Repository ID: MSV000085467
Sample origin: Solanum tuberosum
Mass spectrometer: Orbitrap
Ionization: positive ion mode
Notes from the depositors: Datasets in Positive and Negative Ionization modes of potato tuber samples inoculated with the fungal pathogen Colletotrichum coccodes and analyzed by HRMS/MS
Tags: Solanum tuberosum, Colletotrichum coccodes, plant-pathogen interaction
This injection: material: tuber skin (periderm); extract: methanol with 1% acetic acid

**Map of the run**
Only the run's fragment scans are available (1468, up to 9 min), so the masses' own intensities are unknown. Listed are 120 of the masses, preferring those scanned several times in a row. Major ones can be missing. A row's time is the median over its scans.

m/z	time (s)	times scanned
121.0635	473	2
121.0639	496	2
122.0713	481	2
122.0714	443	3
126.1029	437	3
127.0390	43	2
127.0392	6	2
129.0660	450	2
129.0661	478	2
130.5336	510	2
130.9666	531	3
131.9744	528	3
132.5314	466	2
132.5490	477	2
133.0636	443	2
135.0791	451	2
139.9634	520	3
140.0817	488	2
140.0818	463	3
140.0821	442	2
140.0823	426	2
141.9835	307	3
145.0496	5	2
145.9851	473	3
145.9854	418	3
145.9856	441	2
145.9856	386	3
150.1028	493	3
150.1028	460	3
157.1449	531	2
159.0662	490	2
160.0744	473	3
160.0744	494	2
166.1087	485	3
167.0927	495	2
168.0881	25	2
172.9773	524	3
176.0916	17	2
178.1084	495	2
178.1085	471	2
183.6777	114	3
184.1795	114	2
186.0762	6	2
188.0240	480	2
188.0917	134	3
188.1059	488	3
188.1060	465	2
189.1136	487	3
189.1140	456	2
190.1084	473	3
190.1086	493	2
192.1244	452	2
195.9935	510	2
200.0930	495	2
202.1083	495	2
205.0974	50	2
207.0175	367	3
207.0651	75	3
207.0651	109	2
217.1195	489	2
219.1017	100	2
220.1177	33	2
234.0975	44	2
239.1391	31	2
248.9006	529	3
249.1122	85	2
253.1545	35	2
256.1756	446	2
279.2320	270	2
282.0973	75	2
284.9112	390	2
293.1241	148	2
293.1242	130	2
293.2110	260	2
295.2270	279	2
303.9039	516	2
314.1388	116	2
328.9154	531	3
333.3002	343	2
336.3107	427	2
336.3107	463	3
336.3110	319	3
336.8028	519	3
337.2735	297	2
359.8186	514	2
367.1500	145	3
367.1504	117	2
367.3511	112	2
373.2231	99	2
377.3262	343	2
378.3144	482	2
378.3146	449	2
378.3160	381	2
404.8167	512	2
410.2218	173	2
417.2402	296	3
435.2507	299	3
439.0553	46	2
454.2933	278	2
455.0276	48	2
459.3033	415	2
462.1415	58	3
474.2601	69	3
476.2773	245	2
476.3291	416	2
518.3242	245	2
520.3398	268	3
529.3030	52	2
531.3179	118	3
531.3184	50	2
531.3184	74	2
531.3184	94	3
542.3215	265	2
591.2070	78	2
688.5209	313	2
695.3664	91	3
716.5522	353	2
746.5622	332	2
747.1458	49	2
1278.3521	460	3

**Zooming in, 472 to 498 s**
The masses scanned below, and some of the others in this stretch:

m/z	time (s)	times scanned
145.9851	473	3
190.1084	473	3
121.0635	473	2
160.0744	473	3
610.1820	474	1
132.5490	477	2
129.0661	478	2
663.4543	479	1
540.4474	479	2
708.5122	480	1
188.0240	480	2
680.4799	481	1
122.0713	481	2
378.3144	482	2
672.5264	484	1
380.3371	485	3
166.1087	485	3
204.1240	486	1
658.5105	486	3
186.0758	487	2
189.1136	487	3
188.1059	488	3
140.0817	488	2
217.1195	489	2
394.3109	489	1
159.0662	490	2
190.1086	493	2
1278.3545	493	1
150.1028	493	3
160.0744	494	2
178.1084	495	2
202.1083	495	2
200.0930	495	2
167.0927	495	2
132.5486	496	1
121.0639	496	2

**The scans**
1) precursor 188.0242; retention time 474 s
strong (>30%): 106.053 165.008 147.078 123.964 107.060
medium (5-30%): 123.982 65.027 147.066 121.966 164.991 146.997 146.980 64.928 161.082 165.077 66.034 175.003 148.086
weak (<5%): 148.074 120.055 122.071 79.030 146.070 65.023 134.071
Low-mass fragments fit 66.034 C4H4N+. Formula: undetermined. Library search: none.

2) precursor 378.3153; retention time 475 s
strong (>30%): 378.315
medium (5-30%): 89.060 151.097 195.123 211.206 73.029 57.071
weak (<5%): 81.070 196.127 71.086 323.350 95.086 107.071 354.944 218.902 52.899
Low-mass fragments fit 107.071 C4H11O3+, 95.086 C7H11+, 89.060 C4H9O2+, 81.070 C6H9+, 73.029 C3H5O2+, 71.086 C5H11+, 57.071 C4H9+. Often a marker: 89.060 (polyethylene glycol unit); isomers are possible. Formula: undetermined. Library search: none.

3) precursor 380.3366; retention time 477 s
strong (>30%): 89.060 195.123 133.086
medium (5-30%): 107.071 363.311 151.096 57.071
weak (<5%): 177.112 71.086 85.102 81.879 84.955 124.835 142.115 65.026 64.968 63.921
[M+NH4]+ of C20H42O5; a weak lead is 3,6,9,12-Tetraoxatetracosan-1-ol, CCCCCCCCCCCCOCCOCCOCCOCCO or something close to it.
Peak assignments:
m/z 57.071 C4H9+
m/z 71.086 C5H11+
m/z 107.071 C4H11O3+
m/z 151.096 C6H15O4+
m/z 195.123 C8H19O5+
m/z 363.311 C20H43O5+ loss of NH3

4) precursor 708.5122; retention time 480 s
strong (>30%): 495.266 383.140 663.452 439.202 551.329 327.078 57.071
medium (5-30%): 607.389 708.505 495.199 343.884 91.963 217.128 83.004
Low-mass fragments fit 57.071 C4H9+. Formula candidates: C37H76NO7P2+, score 0.10. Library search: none.

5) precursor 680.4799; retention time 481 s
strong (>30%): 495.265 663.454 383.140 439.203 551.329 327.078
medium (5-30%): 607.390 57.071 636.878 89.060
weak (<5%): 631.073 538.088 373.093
[M+NH4]+ of C42H63O4P, probably Tris(2,4-di-tert-butylphenyl)phosphate, CC(C)(C)c1ccc(OP(=O)(Oc2ccc(C(C)(C)C)cc2C(C)(C)C)Oc2ccc(C(C)(C)C)cc2C(C)(C)C)c(C(C)(C)C)c1.
Peak assignments:
m/z 57.071 C4H9+ (*C(C)(C)C)
m/z 327.078 C18H16O4P+
m/z 383.140 C22H24O4P+
m/z 439.203 C26H32O4P+
m/z 495.265 C30H40O4P+
m/z 551.329 C34H48O4P+
m/z 607.390 C38H56O4P+ loss of C4H11N
m/z 663.454 C42H64O4P+ loss of NH3
Structure candidates for C42H63O4P [M+NH4]+, most likely first:
Tris(2,4-di-tert-butylphenyl)phosphate, CC(C)(C)c1ccc(OP(=O)(Oc2ccc(C(C)(C)C)cc2C(C)(C)C)Oc2ccc(C(C)(C)C)cc2C(C)(C)C)c(C(C)(C)C)c1 0.83
none of these 0.17

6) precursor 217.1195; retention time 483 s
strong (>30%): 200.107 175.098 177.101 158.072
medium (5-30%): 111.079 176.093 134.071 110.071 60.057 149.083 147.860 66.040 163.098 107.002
Likely formula C10H12N6 ([M+H]+, ion C10H13N6+). A better scan would help confirm this.
Peak assignments:
m/z 110.071 C5H8N3+
m/z 134.071 C7H8N3+ loss of C3H5N3
m/z 149.083 C7H9N4+ loss of C3H4N2
m/z 158.072 C9H8N3+ loss of CH5N3
m/z 163.098 C8H11N4+ loss of C2H2N2
m/z 175.098 C9H11N4+ loss of CH2N2
m/z 176.093 C8H10N5+ loss of C2H3N
m/z 177.101 C8H11N5+•
Structure candidates for C10H12N6 [M+H]+, most likely first:
2-N-(4-methylphenyl)-1,3,5-triazine-2,4,6-triamine, Cc1ccc(Nc2nc(N)nc(N)n2)cc1 0.09
2-N-(3-methylphenyl)-1,3,5-triazine-2,4,6-triamine, Cc1cccc(Nc2nc(N)nc(N)n2)c1 0.03
none of these 0.88

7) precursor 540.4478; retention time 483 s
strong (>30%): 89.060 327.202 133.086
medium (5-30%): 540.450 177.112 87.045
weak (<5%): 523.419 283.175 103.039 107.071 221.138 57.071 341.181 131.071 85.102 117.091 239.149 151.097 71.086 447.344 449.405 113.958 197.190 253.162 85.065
[M+NH4]+ of C28H58O8; a weak lead is CCCCCCCCCCCCCCOCCOCCOCCOCCOCCOCCOCCO or something close to it.
Peak assignments:
m/z 87.045 C4H7O2+
m/z 327.202 C14H31O8+
m/z 540.450 C28H62NO8+ (precursor)

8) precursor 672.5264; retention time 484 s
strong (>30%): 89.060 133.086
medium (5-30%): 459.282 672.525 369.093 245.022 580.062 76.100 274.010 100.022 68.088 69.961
Likely formula C34H70O11 ([M+NH4]+, ion C34H74NO11+).
Peak assignments:
m/z 89.060 C4H9O2+
m/z 133.086 C6H13O3+
m/z 459.282 C20H43O11+
m/z 672.525 C34H74NO11+ (precursor)
Structure candidates for C34H70O11 [M+NH4]+, most likely first:
CCCCCCCCCCCCCCOCCOCCOCCOCCOCCOCCOCCOCCOCCOCCO 0.28
CCCCCCCCCCCCC(C)OCCOCCOCCOCCOCCOCCOCCOCCOCCOCCO (in silico) 0.05
none of these 0.67

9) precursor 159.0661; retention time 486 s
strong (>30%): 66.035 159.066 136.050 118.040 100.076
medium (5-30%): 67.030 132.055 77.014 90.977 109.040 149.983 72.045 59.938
Ion formula probably C8H7N4+.
Peak assignments:
m/z 66.035 C4H4N+ loss of C4H3N3
m/z 67.030 C3H3N2+ loss of C5H4N2
m/z 77.014 C4HN2+ loss of C4H6N2
m/z 118.040 C6H4N3+ loss of C2H3N
m/z 132.055 C7H6N3+ loss of HCN
m/z 159.066 C8H7N4+ (precursor)

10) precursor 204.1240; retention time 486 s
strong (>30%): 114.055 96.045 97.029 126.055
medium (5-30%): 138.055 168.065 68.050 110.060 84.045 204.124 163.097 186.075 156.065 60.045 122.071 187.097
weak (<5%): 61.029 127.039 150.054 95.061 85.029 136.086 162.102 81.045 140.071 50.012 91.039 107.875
Ion formula probably C9H18NO4+.
Peak assignments:
m/z 60.045 C2H6NO+
m/z 61.029 C2H5O2+
m/z 68.050 C4H6N+
m/z 84.045 C4H6NO+
m/z 96.045 C5H6NO+
m/z 97.029 C5H5O2+
m/z 110.060 C6H8NO+
m/z 114.055 C5H8NO2+ loss of C4H10O2
m/z 126.055 C6H8NO2+
m/z 127.039 C6H7O3+
m/z 138.055 C7H8NO2+
m/z 156.065 C7H10NO3+
m/z 163.097 C7H15O4+ loss of C2H3N
m/z 187.097 C9H15O4+ loss of NH3
m/z 204.124 C9H18NO4+ (precursor)

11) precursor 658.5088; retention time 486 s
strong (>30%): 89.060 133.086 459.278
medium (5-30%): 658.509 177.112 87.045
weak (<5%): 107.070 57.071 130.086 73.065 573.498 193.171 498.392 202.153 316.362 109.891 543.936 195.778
Likely formula C33H68O11 ([M+NH4]+, ion C33H72NO11+).
Peak assignments:
m/z 87.045 C4H7O2+
m/z 89.060 C4H9O2+
m/z 107.070 C4H11O3+
m/z 133.086 C6H13O3+
m/z 177.112 C8H17O4+
m/z 658.509 C33H72NO11+ (precursor)
Structure candidates for C33H68O11 [M+NH4]+, most likely first:
C13-Alcohol-10-ethoxylate, CCCCCCCCCCCCCOCCOCCOCCOCCOCCOCCOCCOCCOCCOCCO 0.23
CCCCCCCCCCCC(C)OCCOCCOCCOCCOCCOCCOCCOCCOCCOCCO 0.20
CC(C)CCCCCCCCCCOCCOCCOCCOCCOCCOCCOCCOCCOCCOCCO 0.05
none of these 0.52

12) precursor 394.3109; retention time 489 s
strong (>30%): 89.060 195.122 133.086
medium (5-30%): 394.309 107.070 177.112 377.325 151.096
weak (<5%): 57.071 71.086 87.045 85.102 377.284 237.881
Ion formula probably C27H40NO+. Possibly formed in the source. Some main peaks are unassigned, so the spectrum may be mixed.

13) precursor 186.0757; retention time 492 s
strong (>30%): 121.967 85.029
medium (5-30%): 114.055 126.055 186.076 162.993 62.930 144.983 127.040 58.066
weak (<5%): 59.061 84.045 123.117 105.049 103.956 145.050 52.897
Composition C8H12NO4+; not identified further. This ion alone may not settle the call.

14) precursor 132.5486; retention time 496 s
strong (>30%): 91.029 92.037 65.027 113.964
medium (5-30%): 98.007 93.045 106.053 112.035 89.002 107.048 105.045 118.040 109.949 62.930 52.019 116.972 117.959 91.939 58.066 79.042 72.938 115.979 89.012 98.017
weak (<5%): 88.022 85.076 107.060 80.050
Formula: undetermined. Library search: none.

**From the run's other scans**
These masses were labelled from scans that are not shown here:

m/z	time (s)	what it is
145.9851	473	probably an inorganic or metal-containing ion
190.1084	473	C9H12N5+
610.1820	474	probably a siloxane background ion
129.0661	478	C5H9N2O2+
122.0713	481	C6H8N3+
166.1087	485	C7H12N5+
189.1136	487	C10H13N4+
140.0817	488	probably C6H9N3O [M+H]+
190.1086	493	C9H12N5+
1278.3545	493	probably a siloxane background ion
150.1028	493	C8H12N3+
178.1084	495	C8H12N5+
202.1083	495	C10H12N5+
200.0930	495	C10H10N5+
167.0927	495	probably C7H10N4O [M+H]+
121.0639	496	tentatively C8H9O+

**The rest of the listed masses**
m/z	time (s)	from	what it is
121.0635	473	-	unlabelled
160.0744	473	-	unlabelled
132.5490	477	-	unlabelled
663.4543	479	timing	probably [M+H]+ of the molecule that gives 680.4799 (likely Tris(2,4-di-tert-butylphenyl)phosphate), usually a lab contaminant
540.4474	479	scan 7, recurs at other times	tentatively CCCCCCCCCCCCCCOCCOCCOCCOCCOCCOCCOCCO or an isomer, C28H58O8 [M+NH4]+, usually a lab contaminant (perhaps background, or a peak's tail)
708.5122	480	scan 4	unlabelled
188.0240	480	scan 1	unlabelled
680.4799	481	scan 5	likely Tris(2,4-di-tert-butylphenyl)phosphate, C42H63O4P [M+NH4]+, usually a lab contaminant
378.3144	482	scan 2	unlabelled
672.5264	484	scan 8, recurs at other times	probably C34H70O11 [M+NH4]+ (perhaps background, or a peak's tail)
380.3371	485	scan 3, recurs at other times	tentatively 3,6,9,12-Tetraoxatetracosan-1-ol or an isomer, C20H42O5 [M+NH4]+, usually a lab contaminant (perhaps background, or a peak's tail)
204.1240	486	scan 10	tentatively C9H18NO4+
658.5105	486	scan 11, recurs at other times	probably C33H68O11 [M+NH4]+ (perhaps background, or a peak's tail)
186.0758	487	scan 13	probably C8H12NO4+
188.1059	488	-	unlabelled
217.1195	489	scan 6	probably C10H12N6 [M+H]+
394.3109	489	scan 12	tentatively C27H40NO+ (the spectrum may be mixed)
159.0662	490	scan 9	tentatively C8H7N4+
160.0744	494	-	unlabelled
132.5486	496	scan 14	unlabelled

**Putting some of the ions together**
- At 481 s, 2 masses probably come from one molecule, likely Tris(2,4-di-tert-butylphenyl)phosphate (C42H63O4P), usually a lab contaminant: 680.4799 [M+NH4]+ and 663.4543 [M+H]+.